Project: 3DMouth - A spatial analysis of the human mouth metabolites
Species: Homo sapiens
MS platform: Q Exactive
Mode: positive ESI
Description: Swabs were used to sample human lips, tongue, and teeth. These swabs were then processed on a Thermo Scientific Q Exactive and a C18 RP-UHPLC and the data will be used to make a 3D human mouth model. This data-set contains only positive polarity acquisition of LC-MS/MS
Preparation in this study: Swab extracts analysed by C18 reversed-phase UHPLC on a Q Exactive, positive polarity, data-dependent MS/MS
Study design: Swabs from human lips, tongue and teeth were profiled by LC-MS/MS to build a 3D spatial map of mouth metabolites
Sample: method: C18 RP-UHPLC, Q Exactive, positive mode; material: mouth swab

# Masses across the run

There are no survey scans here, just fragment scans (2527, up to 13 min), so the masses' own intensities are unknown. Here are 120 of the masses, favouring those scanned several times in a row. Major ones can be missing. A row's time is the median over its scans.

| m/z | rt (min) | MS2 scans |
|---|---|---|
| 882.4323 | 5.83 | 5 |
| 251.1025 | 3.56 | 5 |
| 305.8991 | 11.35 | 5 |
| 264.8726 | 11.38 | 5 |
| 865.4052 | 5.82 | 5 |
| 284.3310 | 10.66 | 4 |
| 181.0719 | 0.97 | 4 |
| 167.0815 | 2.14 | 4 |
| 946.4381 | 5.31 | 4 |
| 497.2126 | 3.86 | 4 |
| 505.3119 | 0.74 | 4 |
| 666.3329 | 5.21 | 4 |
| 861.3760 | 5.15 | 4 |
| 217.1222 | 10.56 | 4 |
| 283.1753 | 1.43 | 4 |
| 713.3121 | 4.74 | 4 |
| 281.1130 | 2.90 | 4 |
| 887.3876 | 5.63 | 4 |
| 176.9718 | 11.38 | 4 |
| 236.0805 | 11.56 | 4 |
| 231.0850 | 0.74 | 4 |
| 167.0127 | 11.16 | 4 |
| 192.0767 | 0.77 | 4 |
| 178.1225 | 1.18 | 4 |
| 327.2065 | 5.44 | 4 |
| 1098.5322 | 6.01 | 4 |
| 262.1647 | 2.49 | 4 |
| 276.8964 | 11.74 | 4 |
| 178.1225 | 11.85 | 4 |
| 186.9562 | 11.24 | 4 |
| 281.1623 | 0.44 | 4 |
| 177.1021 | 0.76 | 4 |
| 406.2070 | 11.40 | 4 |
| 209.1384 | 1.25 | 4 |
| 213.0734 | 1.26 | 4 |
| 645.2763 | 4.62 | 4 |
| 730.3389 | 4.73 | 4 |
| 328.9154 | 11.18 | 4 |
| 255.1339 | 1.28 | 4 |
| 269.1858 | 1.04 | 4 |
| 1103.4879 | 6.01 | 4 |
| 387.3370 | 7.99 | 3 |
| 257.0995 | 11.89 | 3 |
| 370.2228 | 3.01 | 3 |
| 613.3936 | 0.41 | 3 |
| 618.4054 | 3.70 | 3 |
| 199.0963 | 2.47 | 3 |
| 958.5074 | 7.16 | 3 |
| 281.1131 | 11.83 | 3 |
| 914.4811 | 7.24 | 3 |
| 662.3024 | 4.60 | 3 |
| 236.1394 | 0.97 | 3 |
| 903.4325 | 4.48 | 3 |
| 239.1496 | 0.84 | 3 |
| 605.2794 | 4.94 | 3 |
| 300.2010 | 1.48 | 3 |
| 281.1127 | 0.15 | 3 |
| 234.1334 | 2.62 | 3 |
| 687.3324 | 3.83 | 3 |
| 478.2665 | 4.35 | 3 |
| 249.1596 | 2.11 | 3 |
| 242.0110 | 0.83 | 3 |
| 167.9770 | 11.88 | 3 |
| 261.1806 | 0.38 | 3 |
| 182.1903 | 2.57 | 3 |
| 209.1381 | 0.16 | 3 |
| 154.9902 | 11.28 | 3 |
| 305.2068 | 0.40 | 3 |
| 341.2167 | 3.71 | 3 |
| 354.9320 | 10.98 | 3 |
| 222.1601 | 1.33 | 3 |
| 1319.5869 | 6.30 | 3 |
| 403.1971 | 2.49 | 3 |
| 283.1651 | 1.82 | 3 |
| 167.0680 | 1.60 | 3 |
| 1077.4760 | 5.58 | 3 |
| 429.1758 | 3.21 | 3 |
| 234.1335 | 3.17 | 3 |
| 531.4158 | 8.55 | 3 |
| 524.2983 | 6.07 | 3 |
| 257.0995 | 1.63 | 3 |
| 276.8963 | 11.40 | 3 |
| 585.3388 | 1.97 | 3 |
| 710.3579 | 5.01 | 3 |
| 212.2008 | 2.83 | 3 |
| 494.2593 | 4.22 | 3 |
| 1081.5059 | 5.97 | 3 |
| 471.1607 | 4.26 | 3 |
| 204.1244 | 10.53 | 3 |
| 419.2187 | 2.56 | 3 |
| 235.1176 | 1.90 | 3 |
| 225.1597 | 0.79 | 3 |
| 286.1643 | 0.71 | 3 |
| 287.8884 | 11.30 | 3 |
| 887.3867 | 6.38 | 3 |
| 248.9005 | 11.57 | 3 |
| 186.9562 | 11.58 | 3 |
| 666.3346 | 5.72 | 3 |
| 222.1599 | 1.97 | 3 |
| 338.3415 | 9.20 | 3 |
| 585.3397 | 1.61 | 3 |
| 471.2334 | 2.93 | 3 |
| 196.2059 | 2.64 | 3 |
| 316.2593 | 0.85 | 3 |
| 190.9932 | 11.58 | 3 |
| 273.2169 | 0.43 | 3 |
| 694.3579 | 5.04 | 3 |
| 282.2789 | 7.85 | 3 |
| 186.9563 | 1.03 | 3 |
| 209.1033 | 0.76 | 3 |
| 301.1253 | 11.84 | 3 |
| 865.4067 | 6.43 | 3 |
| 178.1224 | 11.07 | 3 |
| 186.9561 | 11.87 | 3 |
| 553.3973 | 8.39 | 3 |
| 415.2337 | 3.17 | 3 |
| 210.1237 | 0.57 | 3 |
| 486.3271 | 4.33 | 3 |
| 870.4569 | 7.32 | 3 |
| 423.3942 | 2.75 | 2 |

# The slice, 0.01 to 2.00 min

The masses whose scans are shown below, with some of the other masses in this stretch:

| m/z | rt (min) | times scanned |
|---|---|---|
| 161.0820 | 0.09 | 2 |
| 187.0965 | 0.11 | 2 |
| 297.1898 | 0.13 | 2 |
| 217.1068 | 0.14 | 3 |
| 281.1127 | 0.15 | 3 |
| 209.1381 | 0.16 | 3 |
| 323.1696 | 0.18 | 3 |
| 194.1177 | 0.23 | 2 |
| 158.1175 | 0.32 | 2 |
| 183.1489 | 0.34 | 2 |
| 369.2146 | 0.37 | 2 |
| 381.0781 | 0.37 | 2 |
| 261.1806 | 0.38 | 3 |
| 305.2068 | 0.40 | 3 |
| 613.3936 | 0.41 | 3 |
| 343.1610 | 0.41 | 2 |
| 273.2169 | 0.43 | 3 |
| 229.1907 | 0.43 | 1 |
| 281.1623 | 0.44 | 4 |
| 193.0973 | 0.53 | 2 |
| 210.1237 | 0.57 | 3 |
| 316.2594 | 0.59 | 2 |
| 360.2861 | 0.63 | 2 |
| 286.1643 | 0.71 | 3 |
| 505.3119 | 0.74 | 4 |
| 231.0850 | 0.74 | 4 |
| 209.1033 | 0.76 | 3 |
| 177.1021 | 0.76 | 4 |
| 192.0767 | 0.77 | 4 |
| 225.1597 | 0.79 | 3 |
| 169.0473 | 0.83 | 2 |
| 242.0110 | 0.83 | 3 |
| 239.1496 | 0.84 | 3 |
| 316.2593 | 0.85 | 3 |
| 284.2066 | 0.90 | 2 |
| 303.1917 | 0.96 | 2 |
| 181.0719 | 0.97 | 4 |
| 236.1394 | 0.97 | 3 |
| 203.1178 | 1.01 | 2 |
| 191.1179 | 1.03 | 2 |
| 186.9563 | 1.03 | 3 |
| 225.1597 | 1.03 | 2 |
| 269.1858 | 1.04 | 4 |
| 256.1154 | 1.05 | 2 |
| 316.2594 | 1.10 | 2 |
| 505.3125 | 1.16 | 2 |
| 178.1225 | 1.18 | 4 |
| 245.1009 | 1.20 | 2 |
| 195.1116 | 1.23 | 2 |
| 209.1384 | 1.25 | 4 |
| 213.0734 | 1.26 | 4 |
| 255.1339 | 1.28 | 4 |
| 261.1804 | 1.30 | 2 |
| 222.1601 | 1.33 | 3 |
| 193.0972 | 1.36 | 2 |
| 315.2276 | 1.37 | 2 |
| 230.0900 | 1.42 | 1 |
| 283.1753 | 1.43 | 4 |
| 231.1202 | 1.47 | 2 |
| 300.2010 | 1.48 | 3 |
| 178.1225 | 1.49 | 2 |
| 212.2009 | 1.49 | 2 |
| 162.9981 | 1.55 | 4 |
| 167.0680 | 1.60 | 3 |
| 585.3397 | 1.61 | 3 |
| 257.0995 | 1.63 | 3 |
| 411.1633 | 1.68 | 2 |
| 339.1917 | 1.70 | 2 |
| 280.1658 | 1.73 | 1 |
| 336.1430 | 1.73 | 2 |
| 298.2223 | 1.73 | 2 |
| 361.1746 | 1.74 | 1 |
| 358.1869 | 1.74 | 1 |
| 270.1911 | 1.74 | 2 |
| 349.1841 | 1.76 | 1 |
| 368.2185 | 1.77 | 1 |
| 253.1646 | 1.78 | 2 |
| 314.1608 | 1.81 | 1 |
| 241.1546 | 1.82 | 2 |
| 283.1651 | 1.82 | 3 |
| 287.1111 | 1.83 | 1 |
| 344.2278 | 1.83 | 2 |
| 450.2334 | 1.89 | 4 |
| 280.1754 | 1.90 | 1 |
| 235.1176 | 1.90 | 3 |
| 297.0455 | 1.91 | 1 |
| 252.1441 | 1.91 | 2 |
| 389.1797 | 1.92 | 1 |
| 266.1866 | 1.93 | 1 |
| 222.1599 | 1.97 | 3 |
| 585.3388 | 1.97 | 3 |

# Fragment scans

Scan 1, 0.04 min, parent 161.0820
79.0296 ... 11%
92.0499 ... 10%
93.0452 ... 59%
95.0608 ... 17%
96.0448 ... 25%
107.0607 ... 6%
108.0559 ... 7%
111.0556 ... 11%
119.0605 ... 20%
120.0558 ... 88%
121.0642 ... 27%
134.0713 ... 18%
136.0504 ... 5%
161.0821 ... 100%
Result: The ion is C8H9N4+.
Peaks: m/z 161.0821 C8H9N4+ (precursor); m/z 134.0713 C7H8N3+ loss of HCN; m/z 120.0558 C6H6N3+ loss of C2H3N; m/z 119.0605 C7H7N2+ loss of CH2N2; m/z 108.0559 C5H6N3+ loss of C3H3N; m/z 107.0607 C6H7N2+ loss of C2H2N2; m/z 95.0608 C5H7N2+ loss of C3H2N2; m/z 93.0452 C5H5N2+ loss of C3H4N2; m/z 92.0499 C6H6N+ loss of C2H3N3; m/z 79.0296 C4H3N2+ loss of C4H6N2

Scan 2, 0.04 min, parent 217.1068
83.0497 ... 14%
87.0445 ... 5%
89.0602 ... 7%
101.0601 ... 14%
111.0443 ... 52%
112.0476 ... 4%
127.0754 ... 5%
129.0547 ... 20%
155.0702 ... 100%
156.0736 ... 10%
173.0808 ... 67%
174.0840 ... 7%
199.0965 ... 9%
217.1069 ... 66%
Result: The ion is C10H17O5+. May be an in-source fragment.
Peaks: m/z 217.1069 C10H17O5+ (precursor); m/z 199.0965 C10H15O4+ loss of H2O; m/z 173.0808 C8H13O4+ loss of C2H4O; m/z 129.0547 C6H9O3+ loss of C4H8O2; m/z 127.0754 C7H11O2+ loss of C3H6O3; m/z 111.0443 C6H7O2+ loss of C4H10O3; m/z 101.0601 C5H9O2+ loss of C5H8O3; m/z 89.0602 C4H9O2+ loss of C6H8O3; m/z 87.0445 C4H7O2+ loss of C6H10O3; m/z 83.0497 C5H7O+ loss of C5H10O4

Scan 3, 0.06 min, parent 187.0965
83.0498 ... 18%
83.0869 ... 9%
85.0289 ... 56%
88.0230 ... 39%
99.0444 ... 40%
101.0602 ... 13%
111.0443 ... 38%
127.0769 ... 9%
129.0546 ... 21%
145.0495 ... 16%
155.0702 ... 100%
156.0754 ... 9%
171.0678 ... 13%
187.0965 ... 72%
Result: Likely formula C9H14O4 ([M+H]+, ion C9H15O4+).
Peaks: m/z 187.0965 C9H15O4+ (precursor); m/z 171.0678 C8H11O4+ loss of CH4; m/z 145.0495 C6H9O4+ loss of C3H6; m/z 129.0546 C6H9O3+ loss of C3H6O; m/z 127.0769 C7H11O2+ loss of C2H4O2; m/z 111.0443 C6H7O2+ loss of C3H8O2; m/z 101.0602 C5H9O2+ loss of C4H6O2; m/z 99.0444 C5H7O2+ loss of C4H8O2; m/z 85.0289 C4H5O2+ loss of C5H10O2; m/z 83.0869 C6H11+ loss of C3H4O4; m/z 83.0498 C5H7O+ loss of C4H8O3
Structure candidates for C9H14O4 [M+H]+, most likely first: 4-(1-methoxyethoxy)-2,5-dimethylfuran-3-one, COC(C)OC1=C(C)OC(C)C1=O: 0.16; other: 0.84

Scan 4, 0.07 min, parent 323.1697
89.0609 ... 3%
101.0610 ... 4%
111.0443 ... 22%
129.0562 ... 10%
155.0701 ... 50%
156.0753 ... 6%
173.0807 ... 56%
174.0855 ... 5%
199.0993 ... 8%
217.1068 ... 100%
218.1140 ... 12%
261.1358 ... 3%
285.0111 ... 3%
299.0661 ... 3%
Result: The ion is C14H27O8+. Class: Fatty Acyls.
Peaks: m/z 217.1068 C10H17O5+ loss of C4H10O3; m/z 173.0807 C8H13O4+ loss of C6H14O4; m/z 129.0562 C6H9O3+ loss of C8H18O5; m/z 111.0443 C6H7O2+

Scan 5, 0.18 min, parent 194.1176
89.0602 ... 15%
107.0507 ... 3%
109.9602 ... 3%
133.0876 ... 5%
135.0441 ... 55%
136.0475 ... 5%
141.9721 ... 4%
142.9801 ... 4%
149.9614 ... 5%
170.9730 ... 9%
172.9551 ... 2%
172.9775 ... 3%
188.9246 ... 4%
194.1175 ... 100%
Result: The ion is C11H16NO2+.
Peaks: m/z 194.1175 C11H16NO2+ (precursor); m/z 135.0441 C8H7O2+ loss of C3H9N; m/z 107.0507 C7H7O+ loss of C4H9NO

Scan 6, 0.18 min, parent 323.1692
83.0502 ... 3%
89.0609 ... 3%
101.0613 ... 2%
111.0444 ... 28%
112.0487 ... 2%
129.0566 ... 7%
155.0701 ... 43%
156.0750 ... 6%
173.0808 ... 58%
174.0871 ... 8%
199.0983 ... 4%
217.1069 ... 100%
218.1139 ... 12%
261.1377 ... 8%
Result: The ion is C14H27O8+. Class: Fatty Acyls.
Peaks: m/z 217.1069 C10H17O5+ loss of C4H10O3; m/z 173.0808 C8H13O4+ loss of C6H14O4; m/z 129.0566 C6H9O3+ loss of C8H18O5; m/z 111.0444 C6H7O2+

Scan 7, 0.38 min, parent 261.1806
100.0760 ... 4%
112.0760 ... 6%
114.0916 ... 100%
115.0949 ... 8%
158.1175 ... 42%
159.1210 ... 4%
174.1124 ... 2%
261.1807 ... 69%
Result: Likely formula C12H24N2O4 ([M+H]+, ion C12H25N2O4+).
Peaks: m/z 261.1807 C12H25N2O4+ (precursor); m/z 158.1175 C8H16NO2+ loss of C4H9NO2; m/z 114.0916 C6H12NO+ loss of C6H13NO3; m/z 112.0760 C6H10NO+ loss of C6H15NO3; m/z 100.0760 C5H10NO+ loss of C7H15NO3
Structure candidates for C12H24N2O4 [M+H]+, most likely first: [O-][N+]1(CCOCCN2CCOCC2)CCOCC1 (in silico): 0.12; other: 0.88

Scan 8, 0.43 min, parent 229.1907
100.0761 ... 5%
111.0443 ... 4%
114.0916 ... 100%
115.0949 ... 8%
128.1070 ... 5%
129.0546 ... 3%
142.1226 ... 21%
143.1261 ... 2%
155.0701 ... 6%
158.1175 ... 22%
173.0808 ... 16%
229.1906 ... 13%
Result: Likely formula C12H24N2O2 ([M+H]+, ion C12H25N2O2+).
Peaks: m/z 229.1906 C12H25N2O2+ (precursor); m/z 158.1175 C8H16NO2+ loss of C4H9N; m/z 142.1226 C8H16NO+ loss of C4H9NO; m/z 128.1070 C7H14NO+ loss of C5H11NO; m/z 114.0916 C6H12NO+ loss of C6H13NO; m/z 100.0761 C5H10NO+ loss of C7H15NO

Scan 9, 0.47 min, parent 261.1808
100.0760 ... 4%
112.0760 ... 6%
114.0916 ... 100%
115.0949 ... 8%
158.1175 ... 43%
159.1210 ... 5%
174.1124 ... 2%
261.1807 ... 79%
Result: Likely formula C12H24N2O4 ([M+H]+, ion C12H25N2O4+).
Peaks: m/z 261.1807 C12H25N2O4+ (precursor); m/z 158.1175 C8H16NO2+ loss of C4H9NO2; m/z 114.0916 C6H12NO+ loss of C6H13NO3; m/z 112.0760 C6H10NO+ loss of C6H15NO3; m/z 100.0760 C5H10NO+ loss of C7H15NO3
Structure candidates for C12H24N2O4 [M+H]+, most likely first: [O-][N+]1(CCOCCN2CCOCC2)CCOCC1 (in silico): 0.12; other: 0.88

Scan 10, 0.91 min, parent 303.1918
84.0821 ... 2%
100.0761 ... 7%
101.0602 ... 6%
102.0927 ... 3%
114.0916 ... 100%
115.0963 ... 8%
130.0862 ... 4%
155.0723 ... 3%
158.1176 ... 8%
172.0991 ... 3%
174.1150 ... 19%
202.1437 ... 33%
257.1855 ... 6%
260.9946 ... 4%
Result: Likely formula C14H26N2O5 ([M+H]+, ion C14H27N2O5+).
Peaks: m/z 257.1855 C13H25N2O3+ loss of CH2O2; m/z 202.1437 C10H20NO3+ loss of C4H7NO2; m/z 158.1176 C8H16NO2+ loss of C6H11NO3; m/z 114.0916 C6H12NO+ loss of C8H15NO4; m/z 101.0602 C5H9O2+; m/z 100.0761 C5H10NO+

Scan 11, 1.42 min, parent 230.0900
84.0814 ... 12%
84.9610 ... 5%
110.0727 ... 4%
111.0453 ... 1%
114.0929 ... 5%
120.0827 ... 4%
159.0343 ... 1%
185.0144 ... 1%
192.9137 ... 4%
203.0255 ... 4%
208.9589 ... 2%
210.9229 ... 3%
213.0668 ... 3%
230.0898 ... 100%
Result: The ion is C10H13N3NaO2+. This ion alone may not settle the call.
Peaks: m/z 230.0898 C10H13N3NaO2+ (precursor); m/z 213.0668 C10H10N2NaO2+ loss of NH3; m/z 120.0827 C8H10N+ loss of C2H3N2NaO2; m/z 114.0929 C6H12NO+ loss of C4HN2NaO; m/z 111.0453 C6H7O2+ loss of C4H6N3Na; m/z 110.0727 C5H8N3+ loss of C5H5NaO2; m/z 84.0814 C5H10N+ loss of C5H3N2NaO2

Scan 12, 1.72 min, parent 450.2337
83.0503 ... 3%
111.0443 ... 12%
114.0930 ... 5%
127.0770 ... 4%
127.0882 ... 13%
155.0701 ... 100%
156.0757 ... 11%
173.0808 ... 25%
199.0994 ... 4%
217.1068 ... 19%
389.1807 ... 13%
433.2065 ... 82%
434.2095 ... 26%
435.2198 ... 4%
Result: Likely 1,4,7,14,17,20-hexaoxacyclohexacosane-8,13,21,26-tetrone, O=C1CCCCC(=O)OCCOCCOC(=O)CCCCC(=O)OCCOCCO1 (C20H32O10, [M+NH4]+). Class: Carboxylic acids and derivatives.
Peaks: m/z 433.2065 C20H33O10+ loss of NH3; m/z 389.1807 C18H29O9+ loss of C2H7NO; m/z 217.1068 C10H17O5+; m/z 173.0808 C8H13O4+; m/z 127.0770 C7H11O2+; m/z 111.0443 C6H7O2+
Structure candidates for C20H32O10 [M+NH4]+, most likely first: 1,4,7,14,17,20-hexaoxacyclohexacosane-8,13,21,26-tetrone, O=C1CCCCC(=O)OCCOCCOC(=O)CCCCC(=O)OCCOCCO1: 0.73; other: 0.27

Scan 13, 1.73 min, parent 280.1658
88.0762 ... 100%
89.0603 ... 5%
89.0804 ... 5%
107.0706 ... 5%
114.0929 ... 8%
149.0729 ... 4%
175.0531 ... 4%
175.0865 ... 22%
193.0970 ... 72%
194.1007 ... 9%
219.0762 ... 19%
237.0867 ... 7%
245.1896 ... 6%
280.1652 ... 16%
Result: Best ion formula, uncertain: C14H22N3O3+.
Peaks: m/z 280.1652 C14H22N3O3+ (precursor); m/z 193.0970 C10H13N2O2+ loss of C4H9NO; m/z 175.0865 C10H11N2O+ loss of C4H11NO2; m/z 149.0729 C8H9N2O+ loss of C6H13NO2; m/z 114.0929 C6H12NO+ loss of C8H10N2O2; m/z 107.0706 C4H11O3+ loss of C10H11N3; m/z 88.0762 C4H10NO+ loss of C10H12N2O2

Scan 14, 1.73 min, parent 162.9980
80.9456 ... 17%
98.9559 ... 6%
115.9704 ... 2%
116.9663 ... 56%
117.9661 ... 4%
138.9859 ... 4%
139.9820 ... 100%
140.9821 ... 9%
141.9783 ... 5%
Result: Likely inorganic or metal-containing ion.

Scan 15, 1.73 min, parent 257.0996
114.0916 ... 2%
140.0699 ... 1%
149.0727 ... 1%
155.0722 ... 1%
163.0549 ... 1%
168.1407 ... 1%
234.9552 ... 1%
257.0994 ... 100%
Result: The ion is C10H18NaO6+. This ion alone may not settle the call.

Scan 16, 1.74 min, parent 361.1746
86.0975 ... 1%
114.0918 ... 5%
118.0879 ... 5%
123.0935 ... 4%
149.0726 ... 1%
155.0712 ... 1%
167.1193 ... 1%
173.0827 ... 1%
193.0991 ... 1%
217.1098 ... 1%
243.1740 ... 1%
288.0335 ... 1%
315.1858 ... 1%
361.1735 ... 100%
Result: Likely formula C17H26N2O5 ([M+Na]+, ion C17H26N2NaO5+). This ion alone may not settle the call.
Peaks: m/z 361.1735 C17H26N2NaO5+ (precursor); m/z 173.0827 C8H13O4+ loss of C9H13N2NaO; m/z 167.1193 C9H15N2O+ loss of C8H11NaO4; m/z 149.0726 C8H9N2O+; m/z 123.0935 C7H11N2+; m/z 118.0879 C5H12NO2+; m/z 114.0918 C6H12NO+; m/z 86.0975 C5H12N+

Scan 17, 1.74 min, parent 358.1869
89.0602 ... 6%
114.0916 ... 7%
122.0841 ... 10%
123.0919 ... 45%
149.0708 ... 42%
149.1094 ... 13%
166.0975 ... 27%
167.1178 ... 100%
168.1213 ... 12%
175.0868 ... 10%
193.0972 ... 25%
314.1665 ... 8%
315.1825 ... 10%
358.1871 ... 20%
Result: Likely formula C18H23N5O3 ([M+H]+, ion C18H24N5O3+).
Peaks: m/z 358.1871 C18H24N5O3+ (precursor); m/z 315.1825 C17H23N4O2+ loss of HNCO; m/z 193.0972 C10H13N2O2+ loss of C8H11N3O; m/z 175.0868 C10H11N2O+ loss of C8H13N3O2; m/z 167.1178 C9H15N2O+ loss of C9H9N3O2; m/z 166.0975 C8H12N3O+ loss of C10H12N2O2; m/z 149.1094 C9H13N2+; m/z 149.0708 C8H9N2O+; m/z 123.0919 C7H11N2+; m/z 114.0916 C6H12NO+

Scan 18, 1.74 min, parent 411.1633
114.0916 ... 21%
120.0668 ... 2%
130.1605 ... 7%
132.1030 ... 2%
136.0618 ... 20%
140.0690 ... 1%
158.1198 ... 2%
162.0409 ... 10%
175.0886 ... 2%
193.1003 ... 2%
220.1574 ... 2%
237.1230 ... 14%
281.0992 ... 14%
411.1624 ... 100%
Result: Likely formula C16H22N6O7 ([M+H]+, ion C16H23N6O7+). This scan alone may not settle the call.
Peaks: m/z 411.1624 C16H23N6O7+ (precursor); m/z 281.0992 C10H13N6O4+ loss of C6H10O3; m/z 237.1230 C12H17N2O3+ loss of C4H6N4O4; m/z 175.0886 C10H11N2O+; m/z 158.1198 C8H16NO2+; m/z 132.1030 C6H14NO2+; m/z 120.0668 C4H10NO3+; m/z 114.0916 C6H12NO+

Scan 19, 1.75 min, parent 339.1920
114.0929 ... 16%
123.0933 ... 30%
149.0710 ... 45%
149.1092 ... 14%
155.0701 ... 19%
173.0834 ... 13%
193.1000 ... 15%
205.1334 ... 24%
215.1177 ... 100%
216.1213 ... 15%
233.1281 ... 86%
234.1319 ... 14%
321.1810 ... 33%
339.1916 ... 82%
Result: Appears at about the same time as scan 16, and the two masses fit one molecule, C17H26N2O5, as [M+Na]+ there and [M+H]+ here. The ion is then C17H27N2O5+.
Peaks: m/z 339.1916 C17H27N2O5+ (precursor); m/z 321.1810 C17H25N2O4+ loss of H2O; m/z 233.1281 C13H17N2O2+ loss of C4H10O3; m/z 205.1334 C12H17N2O+ loss of C5H10O4; m/z 149.1092 C9H13N2+ loss of C8H14O5; m/z 149.0710 C8H9N2O+ loss of C9H18O4; m/z 123.0933 C7H11N2+; m/z 114.0929 C6H12NO+

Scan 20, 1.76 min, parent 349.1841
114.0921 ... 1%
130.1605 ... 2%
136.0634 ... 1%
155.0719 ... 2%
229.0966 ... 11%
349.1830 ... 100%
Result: Best ion formula, uncertain: C14H30NaO8+. This ion alone may not settle the call.

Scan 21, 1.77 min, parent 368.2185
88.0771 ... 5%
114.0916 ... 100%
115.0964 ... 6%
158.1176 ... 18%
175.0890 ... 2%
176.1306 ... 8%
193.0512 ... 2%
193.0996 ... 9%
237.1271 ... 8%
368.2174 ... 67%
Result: Small ions: 88.0771 C4H10NO+. Ranked ion formulas (unconfirmed): C18H30N3O5+ 0.34.

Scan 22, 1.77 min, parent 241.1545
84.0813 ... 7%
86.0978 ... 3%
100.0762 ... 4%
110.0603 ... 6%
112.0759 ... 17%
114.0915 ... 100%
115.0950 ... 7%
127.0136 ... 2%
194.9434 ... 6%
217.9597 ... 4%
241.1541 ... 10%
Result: Likely formula C12H20N2O3 ([M+H]+, ion C12H21N2O3+).
Peaks: m/z 241.1541 C12H21N2O3+ (precursor); m/z 114.0915 C6H12NO+ loss of C6H9NO2; m/z 112.0759 C6H10NO+ loss of C6H11NO2; m/z 110.0603 C6H8NO+ loss of C6H13NO2; m/z 100.0762 C5H10NO+ loss of C7H11NO2; m/z 84.0813 C5H10N+ loss of C7H11NO3

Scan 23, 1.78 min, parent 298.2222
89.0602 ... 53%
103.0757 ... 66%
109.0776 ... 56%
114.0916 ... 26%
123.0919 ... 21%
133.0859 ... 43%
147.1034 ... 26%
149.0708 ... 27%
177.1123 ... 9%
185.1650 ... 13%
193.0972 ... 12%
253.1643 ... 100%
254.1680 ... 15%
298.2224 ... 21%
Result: Best ion formula, uncertain: C13H32NO6+. This scan alone may not settle the call.
Peaks: m/z 298.2224 C13H32NO6+ (precursor); m/z 253.1643 C11H25O6+ loss of C2H7N; m/z 147.1034 C7H15O3+; m/z 133.0859 C6H13O3+; m/z 103.0757 C5H11O2+; m/z 89.0602 C4H9O2+

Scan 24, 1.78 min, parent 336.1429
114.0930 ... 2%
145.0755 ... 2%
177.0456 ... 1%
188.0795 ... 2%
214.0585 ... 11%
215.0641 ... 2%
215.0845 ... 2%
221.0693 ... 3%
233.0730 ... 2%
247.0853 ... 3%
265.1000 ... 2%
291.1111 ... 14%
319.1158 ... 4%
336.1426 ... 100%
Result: Best ion formula, uncertain: C16H19N5NaO2+. This scan alone may not settle the call.
Peaks: m/z 336.1426 C16H19N5NaO2+ (precursor); m/z 319.1158 C16H16N4NaO2+ loss of NH3; m/z 233.0730 C15H9N2O+; m/z 214.0585 C9H9N3NaO2+ loss of C7H10N2; m/z 188.0795 C8H11N3NaO+ loss of C8H8N2O; m/z 114.0930 C6H12NO+

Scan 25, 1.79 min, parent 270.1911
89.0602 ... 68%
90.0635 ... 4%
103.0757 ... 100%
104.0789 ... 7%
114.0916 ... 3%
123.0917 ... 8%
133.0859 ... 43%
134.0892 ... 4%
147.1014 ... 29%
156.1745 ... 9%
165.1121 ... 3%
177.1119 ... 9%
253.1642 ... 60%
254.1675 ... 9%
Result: C11H24O6, seen as [M+NH4]+; assigned to 2,5,8,11,14-Pentaoxahexadecan-16-ol, COCCOCCOCCOCCOCCO. Class: Organooxygen compounds.
Peaks: m/z 253.1642 C11H25O6+ loss of NH3; m/z 177.1119 C8H17O4+; m/z 156.1745 C10H22N+; m/z 147.1014 C7H15O3+ from *CCOCCOCCOC; m/z 133.0859 C6H13O3+; m/z 103.0757 C5H11O2+ from *CCOCCOC; m/z 89.0602 C4H9O2+
Structure candidates for C11H24O6 [M+NH4]+, most likely first: 2,5,8,11,14-Pentaoxahexadecan-16-ol, COCCOCCOCCOCCOCCO: 0.95; other: 0.05

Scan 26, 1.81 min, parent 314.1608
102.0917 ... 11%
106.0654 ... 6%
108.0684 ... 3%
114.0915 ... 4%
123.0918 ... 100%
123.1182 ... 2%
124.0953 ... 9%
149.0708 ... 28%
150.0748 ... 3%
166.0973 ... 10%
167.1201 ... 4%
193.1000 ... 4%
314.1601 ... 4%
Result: Best ion formula, uncertain: C16H20N5O2+. This scan alone may not settle the call.
Peaks: m/z 314.1601 C16H20N5O2+ (precursor); m/z 166.0973 C8H12N3O+ loss of C8H8N2O; m/z 149.0708 C8H9N2O+ loss of C8H11N3O; m/z 123.0918 C7H11N2+ loss of C9H9N3O2; m/z 114.0915 C6H12NO+; m/z 106.0654 C7H8N+; m/z 102.0917 C5H12NO+

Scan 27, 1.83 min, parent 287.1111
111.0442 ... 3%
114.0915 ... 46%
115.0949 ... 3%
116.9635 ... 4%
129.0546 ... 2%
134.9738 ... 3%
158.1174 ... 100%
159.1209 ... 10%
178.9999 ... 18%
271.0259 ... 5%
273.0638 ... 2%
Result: Best ion formula, uncertain: C12H16N4NaO3+. This ion alone may not settle the call.

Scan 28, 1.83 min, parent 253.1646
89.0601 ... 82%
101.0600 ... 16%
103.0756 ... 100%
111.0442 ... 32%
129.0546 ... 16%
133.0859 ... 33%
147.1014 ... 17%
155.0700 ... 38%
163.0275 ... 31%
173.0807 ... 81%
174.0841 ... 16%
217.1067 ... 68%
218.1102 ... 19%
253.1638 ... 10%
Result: Comes out with scan 25, and together they fit one molecule, C11H24O6, as [M+NH4]+ there and [M+H]+ here. Tentatively 2,5,8,11,14-Pentaoxahexadecan-16-ol, COCCOCCOCCOCCOCCO or a related isomer (C11H24O6, [M+H]+). Class: Organooxygen compounds.
Peaks: m/z 253.1638 C11H25O6+ (precursor); m/z 173.0807 C8H13O4+; m/z 147.1014 C7H15O3+ loss of C4H10O3; m/z 133.0859 C6H13O3+ loss of C5H12O3; m/z 129.0546 C6H9O3+; m/z 111.0442 C6H7O2+; m/z 103.0756 C5H11O2+ loss of C6H14O4; m/z 101.0600 C5H9O2+; m/z 89.0601 C4H9O2+ loss of C7H16O4
Structure candidates for C11H24O6 [M+H]+, most likely first: 2,5,8,11,14-Pentaoxahexadecan-16-ol, COCCOCCOCCOCCOCCO: 0.27; other: 0.73

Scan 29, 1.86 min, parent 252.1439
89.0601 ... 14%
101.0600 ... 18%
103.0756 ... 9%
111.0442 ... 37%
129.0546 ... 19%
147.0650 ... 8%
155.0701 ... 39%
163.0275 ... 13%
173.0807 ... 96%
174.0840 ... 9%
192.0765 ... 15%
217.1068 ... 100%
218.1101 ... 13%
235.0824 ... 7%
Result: Tentatively 6-[2-(2-hydroxyethoxy)ethoxy]-6-oxohexanoic acid, O=C(O)CCCCC(=O)OCCOCCO or a related isomer (C10H18O6, [M+NH4]+).
Peaks: m/z 217.1068 C10H17O5+ loss of H2O + NH3; m/z 173.0807 C8H13O4+; m/z 147.0650 C6H11O4+ loss of C4H11NO2; m/z 129.0546 C6H9O3+; m/z 111.0442 C6H7O2+; m/z 103.0756 C5H11O2+ loss of C5H11NO4; m/z 101.0600 C5H9O2+ loss of C5H13NO4; m/z 89.0601 C4H9O2+ loss of C6H13NO4
Structure candidates for C10H18O6 [M+NH4]+, most likely first: 6-[2-(2-hydroxyethoxy)ethoxy]-6-oxohexanoic acid, O=C(O)CCCCC(=O)OCCOCCO: 0.41; bis(2-hydroxyethyl) hexanedioate, O=C(CCCCC(=O)OCCO)OCCO: 0.22; bis(2-hydroxyethyl) 3-methylpentanedioate, CC(CC(=O)OCCO)CC(=O)OCCO: 0.04; other: 0.33

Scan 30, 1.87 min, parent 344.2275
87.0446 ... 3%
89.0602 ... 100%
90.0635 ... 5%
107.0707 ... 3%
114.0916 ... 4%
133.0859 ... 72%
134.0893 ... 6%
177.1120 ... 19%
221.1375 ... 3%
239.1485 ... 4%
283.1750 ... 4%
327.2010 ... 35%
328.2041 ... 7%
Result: C14H30O8, seen as [M+NH4]+; assigned to heptaethylene glycol, OCCOCCOCCOCCOCCOCCOCCO. Class: Organooxygen compounds.
Peaks: m/z 327.2010 C14H31O8+ loss of NH3; m/z 283.1750 C12H27O7+ from *OCCOCCOCCOCCOCCOCCO; m/z 177.1120 C8H17O4+ from *CCOCCOCCOCCO; m/z 133.0859 C6H13O3+ from *CCOCCOCCO; m/z 89.0602 C4H9O2+ from *CCOCCO
Structure candidates for C14H30O8 [M+NH4]+, most likely first: heptaethylene glycol, OCCOCCOCCOCCOCCOCCOCCO: 0.96; other: 0.04

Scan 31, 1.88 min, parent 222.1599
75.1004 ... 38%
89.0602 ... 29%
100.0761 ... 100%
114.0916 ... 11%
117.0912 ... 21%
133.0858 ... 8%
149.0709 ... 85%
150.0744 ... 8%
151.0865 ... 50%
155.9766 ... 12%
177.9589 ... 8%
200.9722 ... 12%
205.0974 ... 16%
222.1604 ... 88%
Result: Likely formula C12H19N3O ([M+H]+, ion C12H20N3O+). Class: Benzene and substituted derivatives.
Peaks: m/z 222.1604 C12H20N3O+ (precursor); m/z 151.0865 C8H11N2O+ loss of C4H9N; m/z 149.0709 C8H9N2O+ loss of C4H11N; m/z 114.0916 C6H12NO+ loss of C6H8N2; m/z 100.0761 C5H10NO+ loss of C7H10N2
Structure candidates for C12H19N3O [M+H]+, most likely first: 3-(5-amino-2-methylphenyl)-1,1-diethylurea, CCN(CC)C(=O)Nc1cc(N)ccc1C: 0.05; 3-(3-amino-4-methylphenyl)-1,1-diethylurea, CCN(CC)C(=O)Nc1ccc(C)c(N)c1: 0.05; 3-(3-amino-2-methylphenyl)-1,1-diethylurea, CCN(CC)C(=O)Nc1cccc(N)c1C: 0.04; other: 0.86

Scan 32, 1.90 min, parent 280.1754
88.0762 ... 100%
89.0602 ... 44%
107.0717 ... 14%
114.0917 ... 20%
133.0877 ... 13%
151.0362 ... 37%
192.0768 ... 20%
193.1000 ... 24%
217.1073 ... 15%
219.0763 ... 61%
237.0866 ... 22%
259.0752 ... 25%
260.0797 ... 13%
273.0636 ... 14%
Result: Best ion formula, uncertain: C12H26NO6+. This scan alone may not settle the call.

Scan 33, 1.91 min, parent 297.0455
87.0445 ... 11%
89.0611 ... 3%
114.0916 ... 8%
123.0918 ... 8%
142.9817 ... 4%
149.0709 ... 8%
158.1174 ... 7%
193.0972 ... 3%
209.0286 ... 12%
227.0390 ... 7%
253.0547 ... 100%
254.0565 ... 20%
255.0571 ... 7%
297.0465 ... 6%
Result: Precursor loses CO2 to 253.0547. Small ions: 87.0445 C4H7O2+. Ranked ion formulas (unconfirmed): C13H14ClN2O2S+ 0.46; C12H14N2O3PS+ 0.45.

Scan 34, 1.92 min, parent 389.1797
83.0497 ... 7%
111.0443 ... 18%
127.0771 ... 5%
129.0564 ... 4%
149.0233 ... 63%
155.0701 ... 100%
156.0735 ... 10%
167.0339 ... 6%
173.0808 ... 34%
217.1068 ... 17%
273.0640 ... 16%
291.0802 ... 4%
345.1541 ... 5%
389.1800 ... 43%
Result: Tentatively 1,4,7,14,17-pentaoxacyclotricosane-8,13,18,23-tetrone, O=C1CCCCC(=O)OCCOC(=O)CCCCC(=O)OCCOCCO1 (C18H28O9, [M+H]+).
Peaks: m/z 389.1800 C18H29O9+ (precursor); m/z 345.1541 C16H25O8+ loss of C2H4O; m/z 273.0640 C11H13O8+ loss of C7H16O; m/z 217.1068 C10H17O5+ loss of C8H12O4; m/z 173.0808 C8H13O4+; m/z 167.0339 C8H7O4+; m/z 149.0233 C8H5O3+; m/z 129.0564 C6H9O3+; m/z 127.0771 C7H11O2+; m/z 111.0443 C6H7O2+; m/z 83.0497 C5H7O+
Structure candidates for C18H28O9 [M+H]+, most likely first: 1,4,7,14,17-pentaoxacyclotricosane-8,13,18,23-tetrone, O=C1CCCCC(=O)OCCOC(=O)CCCCC(=O)OCCOCCO1: 0.65; other: 0.35

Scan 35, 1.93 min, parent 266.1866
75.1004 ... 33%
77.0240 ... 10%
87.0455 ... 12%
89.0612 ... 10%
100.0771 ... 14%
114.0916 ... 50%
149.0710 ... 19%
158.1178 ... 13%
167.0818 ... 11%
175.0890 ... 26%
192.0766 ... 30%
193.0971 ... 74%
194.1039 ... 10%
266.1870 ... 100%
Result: The ion is C14H24N3O2+. This scan alone may not settle the call.
Peaks: m/z 266.1870 C14H24N3O2+ (precursor); m/z 193.0971 C10H13N2O2+ loss of C4H11N; m/z 167.0818 C8H11N2O2+ loss of C6H13N; m/z 158.1178 C8H16NO2+ loss of C6H8N2; m/z 149.0710 C8H9N2O+ loss of C6H15NO; m/z 114.0916 C6H12NO+ loss of C8H12N2O; m/z 100.0771 C5H10NO+ loss of C9H14N2O; m/z 87.0455 C4H7O2+ loss of C10H17N3

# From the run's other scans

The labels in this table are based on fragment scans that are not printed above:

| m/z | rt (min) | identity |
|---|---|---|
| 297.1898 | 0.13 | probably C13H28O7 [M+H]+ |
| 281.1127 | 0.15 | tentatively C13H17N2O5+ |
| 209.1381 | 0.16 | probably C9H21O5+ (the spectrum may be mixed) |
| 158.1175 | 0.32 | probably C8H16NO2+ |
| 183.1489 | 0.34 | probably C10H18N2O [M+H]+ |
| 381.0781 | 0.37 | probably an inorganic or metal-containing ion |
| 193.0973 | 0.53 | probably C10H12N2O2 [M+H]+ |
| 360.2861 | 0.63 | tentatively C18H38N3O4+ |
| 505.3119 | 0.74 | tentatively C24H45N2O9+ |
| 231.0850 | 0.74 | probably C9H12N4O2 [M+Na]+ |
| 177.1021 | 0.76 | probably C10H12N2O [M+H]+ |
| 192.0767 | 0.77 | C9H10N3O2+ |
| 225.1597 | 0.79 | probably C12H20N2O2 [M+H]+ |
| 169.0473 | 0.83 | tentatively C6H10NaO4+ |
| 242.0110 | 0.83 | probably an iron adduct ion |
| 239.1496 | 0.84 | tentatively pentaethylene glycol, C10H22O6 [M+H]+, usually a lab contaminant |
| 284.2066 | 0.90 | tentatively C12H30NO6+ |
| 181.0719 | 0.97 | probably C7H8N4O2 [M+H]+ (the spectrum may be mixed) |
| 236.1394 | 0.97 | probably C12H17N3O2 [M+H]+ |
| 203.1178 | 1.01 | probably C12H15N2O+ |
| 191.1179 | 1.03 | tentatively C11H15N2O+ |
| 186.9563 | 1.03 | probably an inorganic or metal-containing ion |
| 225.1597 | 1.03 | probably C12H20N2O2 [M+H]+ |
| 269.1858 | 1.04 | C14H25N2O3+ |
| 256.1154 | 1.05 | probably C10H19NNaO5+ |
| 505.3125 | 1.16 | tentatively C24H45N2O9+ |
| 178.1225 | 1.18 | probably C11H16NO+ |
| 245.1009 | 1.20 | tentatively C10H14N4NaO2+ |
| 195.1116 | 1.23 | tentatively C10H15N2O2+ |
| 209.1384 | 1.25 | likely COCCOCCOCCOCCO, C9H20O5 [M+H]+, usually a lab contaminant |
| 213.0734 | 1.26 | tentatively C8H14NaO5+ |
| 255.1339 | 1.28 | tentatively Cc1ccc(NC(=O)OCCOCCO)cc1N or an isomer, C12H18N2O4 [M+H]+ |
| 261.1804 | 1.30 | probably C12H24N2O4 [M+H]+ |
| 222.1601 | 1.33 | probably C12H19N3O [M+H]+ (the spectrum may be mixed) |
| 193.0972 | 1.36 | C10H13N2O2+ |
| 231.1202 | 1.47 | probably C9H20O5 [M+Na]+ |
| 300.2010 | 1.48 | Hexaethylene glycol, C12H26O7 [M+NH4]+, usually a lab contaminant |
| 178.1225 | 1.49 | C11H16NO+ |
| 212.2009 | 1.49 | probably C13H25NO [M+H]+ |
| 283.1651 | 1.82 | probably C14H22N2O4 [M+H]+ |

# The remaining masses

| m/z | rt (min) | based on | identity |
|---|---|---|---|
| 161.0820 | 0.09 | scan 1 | C8H9N4+ |
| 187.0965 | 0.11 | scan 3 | probably C9H14O4 [M+H]+ |
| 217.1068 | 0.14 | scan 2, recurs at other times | C10H17O5+ (perhaps background, or a peak's tail) |
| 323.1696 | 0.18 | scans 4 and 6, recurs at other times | C14H27O8+ (perhaps background, or a peak's tail) |
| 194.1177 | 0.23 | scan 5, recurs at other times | C11H16NO2+ (perhaps background, or a peak's tail) |
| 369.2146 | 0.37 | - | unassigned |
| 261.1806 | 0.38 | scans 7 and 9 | probably C12H24N2O4 [M+H]+ |
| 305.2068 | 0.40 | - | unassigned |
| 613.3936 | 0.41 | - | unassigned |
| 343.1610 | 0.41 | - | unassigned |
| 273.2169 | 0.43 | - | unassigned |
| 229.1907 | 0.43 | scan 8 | probably C12H24N2O2 [M+H]+ |
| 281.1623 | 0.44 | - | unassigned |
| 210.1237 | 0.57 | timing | probably [M+NH4]+ of the molecule that gives 193.0973 (C10H12N2O2) |
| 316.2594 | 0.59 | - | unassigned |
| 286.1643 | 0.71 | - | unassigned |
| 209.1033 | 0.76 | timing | probably [M+H]+ of the molecule that gives 231.0850 (C9H12N4O2) |
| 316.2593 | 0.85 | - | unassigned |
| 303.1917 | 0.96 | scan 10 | probably C14H26N2O5 [M+H]+ |
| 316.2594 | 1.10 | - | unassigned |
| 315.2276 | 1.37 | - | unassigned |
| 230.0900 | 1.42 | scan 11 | probably C10H13N3NaO2+ |
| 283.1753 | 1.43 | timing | probably [M+H]+ of the molecule that gives 300.2010 (Hexaethylene glycol), usually a lab contaminant |
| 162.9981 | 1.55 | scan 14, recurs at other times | probably an inorganic or metal-containing ion (perhaps background, or a peak's tail) |
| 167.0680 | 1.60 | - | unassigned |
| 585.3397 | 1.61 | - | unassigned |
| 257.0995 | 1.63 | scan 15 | probably C10H18NaO6+ |
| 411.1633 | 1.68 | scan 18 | probably C16H22N6O7 [M+H]+ |
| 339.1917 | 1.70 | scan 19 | probably C17H26N2O5 [M+H]+ |
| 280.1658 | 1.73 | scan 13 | tentatively C14H22N3O3+ |
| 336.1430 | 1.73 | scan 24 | tentatively C16H19N5NaO2+ |
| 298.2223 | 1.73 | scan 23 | tentatively C13H32NO6+ |
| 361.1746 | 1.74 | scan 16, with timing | probably [M+Na]+ of the molecule that gives 339.1917 (C17H26N2O5) |
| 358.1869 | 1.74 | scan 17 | probably C18H23N5O3 [M+H]+ |
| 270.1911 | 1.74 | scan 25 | 2,5,8,11,14-Pentaoxahexadecan-16-ol, C11H24O6 [M+NH4]+, usually a lab contaminant |
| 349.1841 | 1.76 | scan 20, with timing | probably [M+Na]+ of the molecule that gives 344.2278 (heptaethylene glycol), usually a lab contaminant |
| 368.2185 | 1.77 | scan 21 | unassigned |
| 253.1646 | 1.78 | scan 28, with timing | probably [M+H]+ of the molecule that gives 270.1911 (2,5,8,11,14-Pentaoxahexadecan-16-ol), usually a lab contaminant |
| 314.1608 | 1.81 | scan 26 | tentatively C16H20N5O2+ |
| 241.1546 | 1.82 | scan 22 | probably C12H20N2O3 [M+H]+ |
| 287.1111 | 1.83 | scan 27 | tentatively C12H16N4NaO3+ |
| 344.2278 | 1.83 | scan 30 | heptaethylene glycol, C14H30O8 [M+NH4]+, usually a lab contaminant |
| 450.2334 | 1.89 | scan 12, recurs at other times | likely 1,4,7,14,17,20-hexaoxacyclohexacosane-8,13,21,26-tetrone, C20H32O10 [M+NH4]+, usually a lab contaminant (perhaps background, or a peak's tail) |
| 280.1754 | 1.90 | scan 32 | tentatively C12H26NO6+ |
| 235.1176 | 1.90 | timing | probably [M+H]+ of the molecule that gives 252.1441 (C10H18O6), usually a lab contaminant |
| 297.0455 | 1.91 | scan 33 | unassigned |
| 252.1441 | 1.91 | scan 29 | tentatively 6-[2-(2-hydroxyethoxy)ethoxy]-6-oxohexanoic acid or an isomer, C10H18O6 [M+NH4]+, usually a lab contaminant |
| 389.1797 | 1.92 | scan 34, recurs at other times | tentatively 1,4,7,14,17-pentaoxacyclotricosane-8,13,18,23-tetrone, C18H28O9 [M+H]+, usually a lab contaminant (perhaps background, or a peak's tail) |
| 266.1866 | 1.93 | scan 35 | probably C14H24N3O2+ |
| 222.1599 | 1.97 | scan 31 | probably C12H19N3O [M+H]+ |
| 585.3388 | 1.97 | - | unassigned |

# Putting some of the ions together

- At 0.53 min, 2 masses probably come from one molecule, C10H12N2O2: 193.0973 [M+H]+ and 210.1237 [M+NH4]+.
- At 0.74 min, 2 masses probably come from one molecule, C9H12N4O2: 231.0850 [M+Na]+ and 209.1033 [M+H]+.
- At 1.48 min, 2 masses probably come from one molecule, Hexaethylene glycol (C12H26O7), usually a lab contaminant: 300.2010 [M+NH4]+ and 283.1753 [M+H]+.
- At 1.70 min, 2 masses probably come from one molecule, C17H26N2O5: 339.1917 [M+H]+ and 361.1746 [M+Na]+.
- At 1.74 min, 2 masses probably come from one molecule, 2,5,8,11,14-Pentaoxahexadecan-16-ol (C11H24O6), usually a lab contaminant: 270.1911 [M+NH4]+ and 253.1646 [M+H]+.
- At 1.83 min, 2 masses probably come from one molecule, heptaethylene glycol (C14H30O8), usually a lab contaminant: 344.2278 [M+NH4]+ and 349.1841 [M+Na]+.
- At 1.91 min, 2 masses probably come from one molecule, tentatively 6-[2-(2-hydroxyethoxy)ethoxy]-6-oxohexanoic acid or an isomer (C10H18O6), usually a lab contaminant: 252.1441 [M+NH4]+ and 235.1176 [M+H]+.